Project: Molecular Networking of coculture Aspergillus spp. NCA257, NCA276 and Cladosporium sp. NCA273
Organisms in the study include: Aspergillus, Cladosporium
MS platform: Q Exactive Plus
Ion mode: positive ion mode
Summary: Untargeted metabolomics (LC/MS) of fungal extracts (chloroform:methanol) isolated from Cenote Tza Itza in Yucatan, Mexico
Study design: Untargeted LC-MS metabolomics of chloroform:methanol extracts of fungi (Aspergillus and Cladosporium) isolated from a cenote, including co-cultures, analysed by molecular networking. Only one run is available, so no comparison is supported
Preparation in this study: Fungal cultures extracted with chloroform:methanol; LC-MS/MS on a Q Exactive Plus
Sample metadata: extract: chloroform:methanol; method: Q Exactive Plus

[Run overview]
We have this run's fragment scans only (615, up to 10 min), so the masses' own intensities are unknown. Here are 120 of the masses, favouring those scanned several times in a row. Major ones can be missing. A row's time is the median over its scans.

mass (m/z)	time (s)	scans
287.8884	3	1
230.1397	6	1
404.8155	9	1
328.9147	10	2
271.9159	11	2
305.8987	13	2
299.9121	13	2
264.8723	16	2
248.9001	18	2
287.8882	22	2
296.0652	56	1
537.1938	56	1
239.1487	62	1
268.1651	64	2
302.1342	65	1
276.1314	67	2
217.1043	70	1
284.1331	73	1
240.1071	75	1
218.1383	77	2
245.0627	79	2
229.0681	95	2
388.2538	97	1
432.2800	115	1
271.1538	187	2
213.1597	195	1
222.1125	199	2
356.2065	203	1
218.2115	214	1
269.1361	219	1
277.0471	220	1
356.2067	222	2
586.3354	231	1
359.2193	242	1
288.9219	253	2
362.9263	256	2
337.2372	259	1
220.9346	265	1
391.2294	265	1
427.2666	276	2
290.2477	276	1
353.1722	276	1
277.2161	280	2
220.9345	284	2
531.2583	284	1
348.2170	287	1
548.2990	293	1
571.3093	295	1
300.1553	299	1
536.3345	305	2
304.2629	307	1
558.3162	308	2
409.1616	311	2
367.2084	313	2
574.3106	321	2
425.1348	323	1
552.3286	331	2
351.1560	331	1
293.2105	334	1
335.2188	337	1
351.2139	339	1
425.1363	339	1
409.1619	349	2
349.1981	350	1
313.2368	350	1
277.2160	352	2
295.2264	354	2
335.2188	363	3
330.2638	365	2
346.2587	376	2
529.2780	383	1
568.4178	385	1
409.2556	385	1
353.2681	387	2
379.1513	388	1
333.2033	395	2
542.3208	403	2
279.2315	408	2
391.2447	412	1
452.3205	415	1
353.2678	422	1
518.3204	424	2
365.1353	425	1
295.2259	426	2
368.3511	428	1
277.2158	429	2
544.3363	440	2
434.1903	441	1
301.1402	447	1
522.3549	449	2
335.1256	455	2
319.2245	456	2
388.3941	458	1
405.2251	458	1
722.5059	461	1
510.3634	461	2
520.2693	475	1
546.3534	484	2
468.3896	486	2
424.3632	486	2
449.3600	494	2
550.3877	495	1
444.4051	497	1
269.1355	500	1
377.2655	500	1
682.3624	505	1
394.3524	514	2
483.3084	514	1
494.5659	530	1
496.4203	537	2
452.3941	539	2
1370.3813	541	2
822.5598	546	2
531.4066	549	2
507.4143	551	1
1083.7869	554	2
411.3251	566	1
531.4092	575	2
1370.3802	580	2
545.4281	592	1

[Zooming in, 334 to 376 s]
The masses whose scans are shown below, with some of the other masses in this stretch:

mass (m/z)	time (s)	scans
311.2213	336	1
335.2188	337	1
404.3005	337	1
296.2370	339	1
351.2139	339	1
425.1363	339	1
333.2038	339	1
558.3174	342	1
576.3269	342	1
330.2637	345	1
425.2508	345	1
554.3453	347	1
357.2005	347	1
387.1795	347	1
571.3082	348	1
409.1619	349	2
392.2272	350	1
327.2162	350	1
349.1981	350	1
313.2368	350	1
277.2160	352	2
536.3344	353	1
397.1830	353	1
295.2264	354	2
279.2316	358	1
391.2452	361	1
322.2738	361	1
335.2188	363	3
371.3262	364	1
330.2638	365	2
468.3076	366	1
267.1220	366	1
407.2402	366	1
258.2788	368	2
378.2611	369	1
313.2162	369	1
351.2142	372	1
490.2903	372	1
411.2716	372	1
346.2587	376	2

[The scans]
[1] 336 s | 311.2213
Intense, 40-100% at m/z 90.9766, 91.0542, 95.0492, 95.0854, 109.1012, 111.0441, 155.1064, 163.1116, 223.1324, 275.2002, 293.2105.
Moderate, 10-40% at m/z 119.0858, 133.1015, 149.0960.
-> Ion formula C18H31O4+; adduct and structure open. (p = 1.00).
Assigned peaks:
- m/z 293.2105 C18H29O3+ (H2O lost)
- m/z 275.2002 C18H27O2+ (2 H2O lost)
- m/z 223.1324 C13H19O3+ (C5H12O lost)
- m/z 163.1116 C11H15O+ (C7H16O3 lost)
- m/z 155.1064 C9H15O2+ (C9H16O2 lost)
- m/z 149.0960 C10H13O+ (C8H18O3 lost)
- m/z 133.1015 C10H13+ (C8H18O4 lost)
- m/z 119.0858 C9H11+ (C9H20O4 lost)
- m/z 111.0441 C6H7O2+
- m/z 109.1012 C8H13+
- m/z 95.0854 C7H11+
- m/z 95.0492 C6H7O+
- m/z 91.0542 C7H7+

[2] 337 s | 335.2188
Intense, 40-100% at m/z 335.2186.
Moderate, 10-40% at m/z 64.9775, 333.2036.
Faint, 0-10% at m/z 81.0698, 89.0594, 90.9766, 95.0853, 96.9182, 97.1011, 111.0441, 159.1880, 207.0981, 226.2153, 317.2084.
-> Ion C18H32NaO4+, likely [M+Na]+ of C18H32O4; structure open.

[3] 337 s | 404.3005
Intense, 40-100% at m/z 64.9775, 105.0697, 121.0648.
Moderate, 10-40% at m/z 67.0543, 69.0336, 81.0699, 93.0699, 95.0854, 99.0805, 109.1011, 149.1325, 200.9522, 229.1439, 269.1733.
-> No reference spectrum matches. No formula scored well. Low-mass fragments fit 149.1325 C11H17+, 121.0648 C8H9O+, 109.1011 C8H13+, 105.0697 C8H9+, 99.0805 C6H11O+, 95.0854 C7H11+, 93.0699 C7H9+, 81.0699 C6H9+, 69.0336 C4H5O+, 67.0543 C5H7+.

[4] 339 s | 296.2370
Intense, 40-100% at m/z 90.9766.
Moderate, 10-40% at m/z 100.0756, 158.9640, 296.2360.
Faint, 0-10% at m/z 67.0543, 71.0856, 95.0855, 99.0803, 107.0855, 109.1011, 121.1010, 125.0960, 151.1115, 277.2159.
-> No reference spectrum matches. No formula scored well. Low-mass fragments fit 121.1010 C9H13+, 107.0855 C8H11+, 95.0855 C7H11+, 71.0856 C5H11+, 67.0543 C5H7+.

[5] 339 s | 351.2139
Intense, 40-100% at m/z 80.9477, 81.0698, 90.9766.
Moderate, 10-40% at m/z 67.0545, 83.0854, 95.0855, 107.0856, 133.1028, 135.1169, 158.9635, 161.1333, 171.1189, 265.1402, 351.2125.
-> Best ion formula, uncertain: C18H32NaO5+. The call may need more than this one scan. (p = 0.58).
Assigned peaks:
- m/z 351.2125 C18H32NaO5+ (precursor)
- m/z 265.1402 C13H22NaO4+ (C5H10O lost)
- m/z 161.1333 C12H17+
- m/z 135.1169 C10H15+
- m/z 107.0856 C8H11+
- m/z 95.0855 C7H11+
- m/z 83.0854 C6H11+
- m/z 81.0698 C6H9+
- m/z 67.0545 C5H7+

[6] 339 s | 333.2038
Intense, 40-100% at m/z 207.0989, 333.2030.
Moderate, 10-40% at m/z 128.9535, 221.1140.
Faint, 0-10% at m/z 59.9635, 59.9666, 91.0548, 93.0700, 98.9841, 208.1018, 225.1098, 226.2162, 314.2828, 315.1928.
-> Best ion formula, uncertain: C18H30NaO4+. (p = 0.65).
Assigned peaks:
- m/z 333.2030 C18H30NaO4+ (precursor)
- m/z 315.1928 C18H28NaO3+ (H2O lost)
- m/z 225.1098 C10H18NaO4+ (C8H12 lost)
- m/z 221.1140 C11H18NaO3+ (C7H12O lost)
- m/z 207.0989 C10H16NaO3+ (C8H14O lost)
- m/z 93.0700 C7H9+
- m/z 91.0548 C7H7+

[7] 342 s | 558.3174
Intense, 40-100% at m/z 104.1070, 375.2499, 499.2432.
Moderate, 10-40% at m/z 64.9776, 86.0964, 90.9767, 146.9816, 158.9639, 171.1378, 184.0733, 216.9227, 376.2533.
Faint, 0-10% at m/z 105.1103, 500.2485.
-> Ion C26H50NNaO8P+, likely [M+Na]+ of C26H50NO8P; structure open. (p = 0.91). Class: Glycerophospholipids.
Assigned peaks:
- m/z 499.2432 C23H41NaO8P+ (C3H9N lost)
- m/z 375.2499 C21H36NaO4+ (C5H14NO4P lost)
- m/z 171.1378 C10H19O2+
- m/z 146.9816 C2H5NaO4P+
- m/z 104.1070 C5H14NO+
- m/z 86.0964 C5H12N+

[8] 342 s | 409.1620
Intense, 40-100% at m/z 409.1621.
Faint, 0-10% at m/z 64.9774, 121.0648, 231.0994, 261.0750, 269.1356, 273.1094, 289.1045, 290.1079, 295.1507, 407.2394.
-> Best ion formula, uncertain: C22H26NaO6+. (p = 0.84).
Structure candidates for C22H26O6 [M+Na]+, most likely first:
- Cc1ccc(C2OC3COC(c4ccc(C)cc4)OC3C(C(O)CO)O2)cc1 0.17
- other 0.83
Assigned peaks:
- m/z 409.1621 C22H26NaO6+ (precursor)
- m/z 289.1045 C14H18NaO5+ (C8H8O lost)
- m/z 273.1094 C14H18NaO4+ (C8H8O2 lost)
- m/z 261.0750 C14H13O5+ (C8H13NaO lost)
- m/z 231.0994 C12H16NaO3+ (C10H10O3 lost)
- m/z 121.0648 C8H9O+

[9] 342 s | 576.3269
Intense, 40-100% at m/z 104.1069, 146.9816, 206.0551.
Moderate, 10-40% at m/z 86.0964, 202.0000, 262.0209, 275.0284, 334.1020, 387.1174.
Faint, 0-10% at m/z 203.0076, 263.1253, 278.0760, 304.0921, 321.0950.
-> A weak lead: LPC 18:1;O2, C26H52NO9P, [M+Na]+. (p = 0.74).
Assigned peaks:
- m/z 334.1020 C11H22NNaO7P+
- m/z 304.0921 C10H20NNaO6P+
- m/z 278.0760 C8H18NNaO6P+
- m/z 275.0284 C8H13NaO7P+
- m/z 206.0551 C5H14NNaO4P+
- m/z 203.0076 C5H9NaO5P+
- m/z 146.9816 C2H5NaO4P+
- m/z 104.1069 C5H14NO+
- m/z 86.0964 C5H12N+

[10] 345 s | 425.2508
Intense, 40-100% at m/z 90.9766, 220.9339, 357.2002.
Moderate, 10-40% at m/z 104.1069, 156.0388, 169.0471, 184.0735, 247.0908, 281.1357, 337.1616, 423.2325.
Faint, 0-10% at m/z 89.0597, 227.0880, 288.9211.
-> Best ion formula, uncertain: C21H38NaO7+. The call may need more than this one scan. Some main peaks are unassigned, so the spectrum may be mixed.

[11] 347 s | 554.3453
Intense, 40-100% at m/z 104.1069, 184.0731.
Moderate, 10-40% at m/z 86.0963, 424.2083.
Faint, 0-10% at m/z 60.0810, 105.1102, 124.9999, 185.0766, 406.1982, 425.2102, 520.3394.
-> A weak lead: PC 18:0;O, C26H52NO9P, [M+H]+. (p = 0.91).
Assigned peaks:
- m/z 424.2083 C18H35NO8P+ (C8H18O lost)
- m/z 184.0731 C5H15NO4P+
- m/z 104.1069 C5H14NO+
- m/z 86.0963 C5H12N+
- m/z 60.0810 C3H10N+

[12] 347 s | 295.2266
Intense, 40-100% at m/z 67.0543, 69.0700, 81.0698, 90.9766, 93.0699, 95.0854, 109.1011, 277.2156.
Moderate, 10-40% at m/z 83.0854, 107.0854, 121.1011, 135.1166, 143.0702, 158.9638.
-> Ion C18H31O3+, likely [M+H]+ of C18H30O3; structure open. (p = 0.83).
Assigned peaks:
- m/z 277.2156 C18H29O2+ (H2O lost)
- m/z 143.0702 C7H11O3+ (C11H20 lost)
- m/z 135.1166 C10H15+ (C8H16O3 lost)
- m/z 121.1011 C9H13+ (C9H18O3 lost)
- m/z 109.1011 C8H13+ (C10H18O3 lost)
- m/z 107.0854 C8H11+ (C10H20O3 lost)
- m/z 95.0854 C7H11+
- m/z 93.0699 C7H9+
- m/z 83.0854 C6H11+
- m/z 81.0698 C6H9+
- m/z 69.0700 C5H9+
- m/z 67.0543 C5H7+

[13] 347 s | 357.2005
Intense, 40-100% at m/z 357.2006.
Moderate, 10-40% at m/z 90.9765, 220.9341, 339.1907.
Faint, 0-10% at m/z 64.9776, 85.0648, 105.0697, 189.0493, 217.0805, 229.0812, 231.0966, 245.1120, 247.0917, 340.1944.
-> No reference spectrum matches. No formula scored well. Losses from the precursor: H2O to 339.1907. Low-mass fragments fit 105.0697 C8H9+.

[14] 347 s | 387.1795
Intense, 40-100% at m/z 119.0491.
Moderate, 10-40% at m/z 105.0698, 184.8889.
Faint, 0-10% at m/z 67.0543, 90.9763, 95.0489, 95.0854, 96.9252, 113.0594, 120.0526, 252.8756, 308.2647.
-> Ion C22H27O6+, likely [M+H]+ of C22H26O6; structure open. (p = 0.95). Class: Benzene and substituted derivatives.
Assigned peaks:
- m/z 119.0491 C8H7O+
- m/z 113.0594 C6H9O2+
- m/z 105.0698 C8H9+
- m/z 95.0489 C6H7O+
- m/z 67.0543 C5H7+

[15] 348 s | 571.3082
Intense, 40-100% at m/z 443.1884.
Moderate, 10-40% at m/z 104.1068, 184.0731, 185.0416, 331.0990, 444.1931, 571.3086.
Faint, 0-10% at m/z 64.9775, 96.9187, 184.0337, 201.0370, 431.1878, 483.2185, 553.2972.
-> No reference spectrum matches. No formula scored well. Low-mass fragments fit 104.1068 C5H14NO+.

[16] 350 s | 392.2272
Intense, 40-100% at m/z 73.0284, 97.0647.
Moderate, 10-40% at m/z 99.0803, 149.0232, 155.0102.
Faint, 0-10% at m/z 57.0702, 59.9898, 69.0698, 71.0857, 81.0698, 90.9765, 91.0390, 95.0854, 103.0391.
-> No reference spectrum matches. No formula scored well. Low-mass fragments fit 103.0391 C4H7O3+, 99.0803 C6H11O+, 97.0647 C6H9O+, 91.0390 C3H7O3+, 73.0284 C3H5O2+, 71.0857 C5H11+, 57.0702 C4H9+.

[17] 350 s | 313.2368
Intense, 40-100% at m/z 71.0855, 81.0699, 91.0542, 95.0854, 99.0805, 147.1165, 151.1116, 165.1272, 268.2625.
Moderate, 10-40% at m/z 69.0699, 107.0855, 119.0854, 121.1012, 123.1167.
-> Ion C18H33O4+, likely [M+H]+ of C18H32O4; structure open. (p = 0.86).
Assigned peaks:
- m/z 165.1272 C11H17O+ (C7H16O3 lost)
- m/z 151.1116 C10H15O+ (C8H18O3 lost)
- m/z 147.1165 C11H15+
- m/z 123.1167 C9H15+ (C9H18O4 lost)
- m/z 121.1012 C9H13+ (C9H20O4 lost)
- m/z 119.0854 C9H11+
- m/z 107.0855 C8H11+
- m/z 99.0805 C6H11O+
- m/z 95.0854 C7H11+
- m/z 91.0542 C7H7+
- m/z 81.0699 C6H9+
- m/z 71.0855 C5H11+
- m/z 69.0699 C5H9+

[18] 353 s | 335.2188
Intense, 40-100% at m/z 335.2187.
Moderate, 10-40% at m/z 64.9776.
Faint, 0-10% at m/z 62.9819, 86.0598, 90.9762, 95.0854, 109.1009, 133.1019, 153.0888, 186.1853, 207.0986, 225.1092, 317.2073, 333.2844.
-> Best ion formula, uncertain: C18H32NaO4+.

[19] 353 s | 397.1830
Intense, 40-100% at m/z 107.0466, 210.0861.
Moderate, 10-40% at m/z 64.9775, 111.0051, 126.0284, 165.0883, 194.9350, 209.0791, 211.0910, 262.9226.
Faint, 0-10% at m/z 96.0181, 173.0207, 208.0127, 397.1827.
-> Best ion formula, uncertain: C18H30NaO8+. (p = 0.65).
Assigned peaks:
- m/z 397.1827 C18H30NaO8+ (precursor)
- m/z 209.0791 C9H14NaO4+ (C9H16O4 lost)
- m/z 165.0883 C8H14NaO2+
- m/z 111.0051 C3H4NaO3+
- m/z 107.0466 C5H8NaO+

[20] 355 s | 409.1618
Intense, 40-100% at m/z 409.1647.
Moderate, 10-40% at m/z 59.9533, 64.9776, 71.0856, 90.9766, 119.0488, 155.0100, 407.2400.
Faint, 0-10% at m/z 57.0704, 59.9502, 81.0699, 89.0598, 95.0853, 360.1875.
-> Elutes with scan 14, and the two masses fit one molecule, C22H26O6, as [M+H]+ there and [M+Na]+ here. Without that clue: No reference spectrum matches. No formula scored well. Low-mass fragments fit 95.0853 C7H11+, 89.0598 C4H9O2+, 81.0699 C6H9+, 71.0856 C5H11+, 57.0704 C4H9+.

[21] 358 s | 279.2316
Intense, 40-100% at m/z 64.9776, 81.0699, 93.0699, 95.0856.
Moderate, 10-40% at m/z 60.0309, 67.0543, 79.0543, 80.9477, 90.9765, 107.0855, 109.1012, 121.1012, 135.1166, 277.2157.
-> Ion formula C18H31O2+; adduct and structure open. (p = 1.00).
Assigned peaks:
- m/z 135.1166 C10H15+ (C8H16O2 lost)
- m/z 121.1012 C9H13+ (C9H18O2 lost)
- m/z 109.1012 C8H13+ (C10H18O2 lost)
- m/z 107.0855 C8H11+ (C10H20O2 lost)
- m/z 95.0856 C7H11+ (C11H20O2 lost)
- m/z 93.0699 C7H9+ (C11H22O2 lost)
- m/z 81.0699 C6H9+ (C12H22O2 lost)
- m/z 79.0543 C6H7+
- m/z 67.0543 C5H7+

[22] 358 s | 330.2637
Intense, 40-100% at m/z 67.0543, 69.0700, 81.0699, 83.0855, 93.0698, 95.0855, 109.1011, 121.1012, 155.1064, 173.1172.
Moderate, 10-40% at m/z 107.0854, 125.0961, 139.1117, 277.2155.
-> Ion formula C18H36NO4+; adduct and structure open. (p = 1.00).
Assigned peaks:
- m/z 277.2155 C18H29O2+ (2 H2O + NH3 lost)
- m/z 173.1172 C9H17O3+ (C9H19NO lost)
- m/z 155.1064 C9H15O2+ (C9H21NO2 lost)
- m/z 139.1117 C9H15O+ (C9H21NO3 lost)
- m/z 125.0961 C8H13O+
- m/z 121.1012 C9H13+
- m/z 109.1011 C8H13+
- m/z 107.0854 C8H11+
- m/z 95.0855 C7H11+
- m/z 93.0698 C7H9+
- m/z 83.0855 C6H11+
- m/z 81.0699 C6H9+
- m/z 69.0700 C5H9+
- m/z 67.0543 C5H7+

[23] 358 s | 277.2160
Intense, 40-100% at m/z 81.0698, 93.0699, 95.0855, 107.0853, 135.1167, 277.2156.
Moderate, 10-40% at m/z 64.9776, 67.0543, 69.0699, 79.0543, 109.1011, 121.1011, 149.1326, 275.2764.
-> Elutes with scan 12, and together they fit one molecule, C18H30O3, as [M+H]+ there and [M+H-H2O]+ here. The ion is then C18H29O2+.
Assigned peaks:
- m/z 277.2156 C18H29O2+ (precursor)
- m/z 149.1326 C11H17+ (C7H12O2 lost)
- m/z 135.1167 C10H15+ (C8H14O2 lost)
- m/z 121.1011 C9H13+ (C9H16O2 lost)
- m/z 109.1011 C8H13+ (C10H16O2 lost)
- m/z 107.0853 C8H11+ (C10H18O2 lost)
- m/z 95.0855 C7H11+ (C11H18O2 lost)
- m/z 93.0699 C7H9+ (C11H20O2 lost)
- m/z 81.0698 C6H9+ (C12H20O2 lost)
- m/z 79.0543 C6H7+ (C12H22O2 lost)
- m/z 69.0699 C5H9+
- m/z 67.0543 C5H7+

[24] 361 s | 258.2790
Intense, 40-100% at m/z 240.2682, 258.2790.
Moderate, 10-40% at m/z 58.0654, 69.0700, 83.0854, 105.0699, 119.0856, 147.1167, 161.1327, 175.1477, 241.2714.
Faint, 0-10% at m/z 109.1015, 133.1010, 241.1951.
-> Ion formula C16H36NO+; adduct and structure open. (p = 0.98).
Assigned peaks:
- m/z 258.2790 C16H36NO+ (precursor)
- m/z 240.2682 C16H34N+ (H2O lost)
- m/z 109.1015 C8H13+
- m/z 83.0854 C6H11+
- m/z 69.0700 C5H9+
- m/z 58.0654 C3H8N+

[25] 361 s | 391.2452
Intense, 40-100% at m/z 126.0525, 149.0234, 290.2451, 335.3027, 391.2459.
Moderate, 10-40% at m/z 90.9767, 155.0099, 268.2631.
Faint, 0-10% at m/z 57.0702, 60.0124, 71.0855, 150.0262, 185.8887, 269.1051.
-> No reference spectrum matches. No formula scored well. Low-mass fragments fit 71.0855 C5H11+, 57.0702 C4H9+.

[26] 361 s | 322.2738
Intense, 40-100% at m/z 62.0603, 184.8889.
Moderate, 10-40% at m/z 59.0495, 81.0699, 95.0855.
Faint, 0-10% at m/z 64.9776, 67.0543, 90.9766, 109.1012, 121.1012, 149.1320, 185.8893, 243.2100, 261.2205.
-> Lipid: NAE 18:3 (C20H35NO2, [M+H]+).
Assigned peaks:
- m/z 261.2205 C18H29O+ (C2H7NO lost)
- m/z 121.1012 C9H13+
- m/z 109.1012 C8H13+
- m/z 95.0855 C7H11+
- m/z 81.0699 C6H9+
- m/z 62.0603 C2H8NO+
- m/z 59.0495 C3H7O+

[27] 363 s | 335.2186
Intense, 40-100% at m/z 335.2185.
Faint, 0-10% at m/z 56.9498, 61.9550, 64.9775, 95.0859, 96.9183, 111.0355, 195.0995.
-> Best ion formula, uncertain: C18H32NaO4+.

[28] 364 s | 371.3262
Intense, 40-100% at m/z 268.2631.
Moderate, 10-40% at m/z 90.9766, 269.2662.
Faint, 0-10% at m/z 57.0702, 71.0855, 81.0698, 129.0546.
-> Formula C21H43N2O3, ion [M]+. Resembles Myristamidopropyl betaine (CCCCCCCCCCCCCC(=O)NCCC[N+](C)(C)CC(=O)O) but not peak for peak; possibly an isomer. Chain isomers are possible.
Assigned peaks:
- m/z 268.2631 C17H34NO+ (C4H9NO2 lost)
- m/z 81.0698 C6H9+
- m/z 71.0855 C5H11+
- m/z 57.0702 C4H9+

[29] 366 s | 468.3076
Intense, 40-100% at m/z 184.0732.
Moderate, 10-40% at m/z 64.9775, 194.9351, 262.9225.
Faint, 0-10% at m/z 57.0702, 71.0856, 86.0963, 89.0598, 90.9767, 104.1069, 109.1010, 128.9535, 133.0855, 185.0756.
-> Lipid: LPC 14:0 (C22H46NO7P, [M+H]+).
Assigned peaks:
- m/z 184.0732 C5H15NO4P+
- m/z 133.0855 C6H13O3+
- m/z 109.1010 C8H13+
- m/z 89.0598 C4H9O2+
- m/z 86.0963 C5H12N+
- m/z 57.0702 C4H9+

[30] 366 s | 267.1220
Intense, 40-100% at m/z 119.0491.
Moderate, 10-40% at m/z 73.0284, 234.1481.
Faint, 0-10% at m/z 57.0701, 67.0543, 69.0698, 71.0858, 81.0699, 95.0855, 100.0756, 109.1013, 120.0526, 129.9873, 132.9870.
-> Best ion formula, uncertain: C14H19O5+. (p = 0.85).
Assigned peaks:
- m/z 119.0491 C8H7O+ (C6H12O4 lost)
- m/z 95.0855 C7H11+ (C7H8O5 lost)
- m/z 81.0699 C6H9+ (C8H10O5 lost)
- m/z 73.0284 C3H5O2+ (C11H14O3 lost)
- m/z 69.0698 C5H9+ (C9H10O5 lost)
- m/z 67.0543 C5H7+
- m/z 57.0701 C4H9+

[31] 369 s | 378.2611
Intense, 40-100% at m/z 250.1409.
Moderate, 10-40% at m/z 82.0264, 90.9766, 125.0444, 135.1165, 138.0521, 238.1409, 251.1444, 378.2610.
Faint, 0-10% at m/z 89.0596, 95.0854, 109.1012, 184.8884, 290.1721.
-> Best ion formula, uncertain: C20H37NNaO4+. (p = 0.70).
Assigned peaks:
- m/z 378.2610 C20H37NNaO4+ (precursor)
- m/z 290.1721 C15H25NNaO3+ (C5H12O lost)
- m/z 250.1409 C12H21NNaO3+ (C8H16O lost)
- m/z 238.1409 C11H21NNaO3+ (C9H16O lost)
- m/z 138.0521 C5H9NNaO2+
- m/z 135.1165 C10H15+
- m/z 95.0854 C7H11+
- m/z 82.0264 C2H5NNaO+

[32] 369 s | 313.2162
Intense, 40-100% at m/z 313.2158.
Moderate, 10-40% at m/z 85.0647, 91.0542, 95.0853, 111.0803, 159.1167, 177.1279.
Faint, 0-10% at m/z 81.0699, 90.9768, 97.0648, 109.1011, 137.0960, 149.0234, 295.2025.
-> Ion formula C21H29O2+; adduct and structure open. (p = 1.00).
Assigned peaks:
- m/z 313.2158 C21H29O2+ (precursor)
- m/z 177.1279 C12H17O+ (C9H12O lost)
- m/z 159.1167 C12H15+ (C9H14O2 lost)
- m/z 137.0960 C9H13O+ (C12H16O lost)
- m/z 111.0803 C7H11O+
- m/z 109.1011 C8H13+
- m/z 97.0648 C6H9O+
- m/z 95.0853 C7H11+
- m/z 91.0542 C7H7+
- m/z 85.0647 C5H9O+
- m/z 81.0699 C6H9+

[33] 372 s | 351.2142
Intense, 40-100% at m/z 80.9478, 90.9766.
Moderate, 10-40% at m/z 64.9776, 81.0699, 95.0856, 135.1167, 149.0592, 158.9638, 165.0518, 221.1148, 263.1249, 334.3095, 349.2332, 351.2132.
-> Best ion formula, uncertain: C18H32NaO5+. The call may need more than this one scan. Some main peaks are unassigned, so the spectrum may be mixed.

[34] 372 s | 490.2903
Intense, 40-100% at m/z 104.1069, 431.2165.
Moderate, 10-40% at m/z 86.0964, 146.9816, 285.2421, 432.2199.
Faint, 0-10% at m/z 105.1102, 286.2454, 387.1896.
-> Lipid LPC 14:0 (C22H46NO7P, [M+Na]+), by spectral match. Belongs to lysophosphatidylcholine.
Assigned peaks:
- m/z 431.2165 C19H37NaO7P+ (C3H9N lost)
- m/z 387.1896 C17H33NaO6P+ (C5H13NO lost)
- m/z 285.2421 C17H33O3+
- m/z 146.9816 C2H5NaO4P+
- m/z 104.1069 C5H14NO+
- m/z 86.0964 C5H12N+

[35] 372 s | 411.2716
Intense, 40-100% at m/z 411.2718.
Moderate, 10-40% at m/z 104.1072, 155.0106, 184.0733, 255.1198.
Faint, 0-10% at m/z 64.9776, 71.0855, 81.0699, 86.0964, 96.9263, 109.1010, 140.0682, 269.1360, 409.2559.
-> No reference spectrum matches. No formula scored well. Low-mass fragments fit 109.1010 C8H13+, 104.1072 C5H14NO+, 86.0964 C5H12N+, 71.0855 C5H11+.

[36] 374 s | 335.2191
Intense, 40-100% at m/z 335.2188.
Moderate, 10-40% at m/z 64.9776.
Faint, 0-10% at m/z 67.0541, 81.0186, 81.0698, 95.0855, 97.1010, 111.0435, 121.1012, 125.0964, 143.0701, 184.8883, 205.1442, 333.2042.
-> Best ion formula, uncertain: C18H32NaO4+. This scan alone may not settle the call.

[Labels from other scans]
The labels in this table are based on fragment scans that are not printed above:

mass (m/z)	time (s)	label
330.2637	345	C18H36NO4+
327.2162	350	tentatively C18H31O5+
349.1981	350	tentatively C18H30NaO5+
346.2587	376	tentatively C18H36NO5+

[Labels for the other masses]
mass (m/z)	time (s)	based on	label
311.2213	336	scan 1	C18H31O4+
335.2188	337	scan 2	probably C18H32O4 [M+Na]+
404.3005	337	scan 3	unassigned
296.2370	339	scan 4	unassigned
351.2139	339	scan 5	tentatively C18H32NaO5+
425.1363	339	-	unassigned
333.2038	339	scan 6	tentatively C18H30NaO4+
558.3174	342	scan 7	probably C26H50NO8P [M+Na]+
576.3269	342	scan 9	tentatively LPC 18:1;O2, C26H52NO9P [M+Na]+
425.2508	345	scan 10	tentatively C21H38NaO7+ (the spectrum may be mixed)
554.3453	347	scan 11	tentatively PC 18:0;O, C26H52NO9P [M+H]+
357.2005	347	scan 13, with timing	probably [M+2Na-H]+ of the molecule that gives 313.2368 (C18H32O4)
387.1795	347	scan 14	probably C22H26O6 [M+H]+
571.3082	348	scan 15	unassigned
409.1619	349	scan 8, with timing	probably [M+Na]+ of the molecule that gives 387.1795 (C22H26O6)
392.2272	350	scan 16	unassigned
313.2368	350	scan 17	probably C18H32O4 [M+H]+
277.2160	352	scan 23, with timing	probably [M+H-2H2O]+ of the molecule that gives 313.2368 (C18H32O4)
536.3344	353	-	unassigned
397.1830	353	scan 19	tentatively C18H30NaO8+
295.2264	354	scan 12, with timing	probably [M+H-H2O]+ of the molecule that gives 313.2368 (C18H32O4)
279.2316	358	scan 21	C18H31O2+
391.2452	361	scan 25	unassigned
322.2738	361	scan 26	NAE 18:3, C20H35NO2 [M+H]+
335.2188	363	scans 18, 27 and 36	tentatively C18H32NaO4+
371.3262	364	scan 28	tentatively Myristamidopropyl betaine or an isomer, C21H43N2O3 [M]+, usually a lab contaminant
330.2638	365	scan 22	C18H36NO4+
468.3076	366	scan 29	LPC 14:0, C22H46NO7P [M+H]+
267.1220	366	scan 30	tentatively C14H19O5+
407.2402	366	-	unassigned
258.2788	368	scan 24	C16H36NO+
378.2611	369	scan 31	tentatively C20H37NNaO4+
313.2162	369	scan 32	C21H29O2+
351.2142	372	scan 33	tentatively C18H32NaO5+ (the spectrum may be mixed)
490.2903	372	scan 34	putatively LPC 14:0, C22H46NO7P [M+Na]+
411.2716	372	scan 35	unassigned

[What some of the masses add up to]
- At 347 s, 2 masses probably come from one molecule, C22H26O6: 387.1795 [M+H]+ and 409.1619 [M+Na]+.
- At 350 s, 4 masses probably come from one molecule, C18H32O4: 313.2368 [M+H]+, 295.2264 [M+H-H2O]+, 277.2160 [M+H-2H2O]+ and 357.2005 [M+2Na-H]+.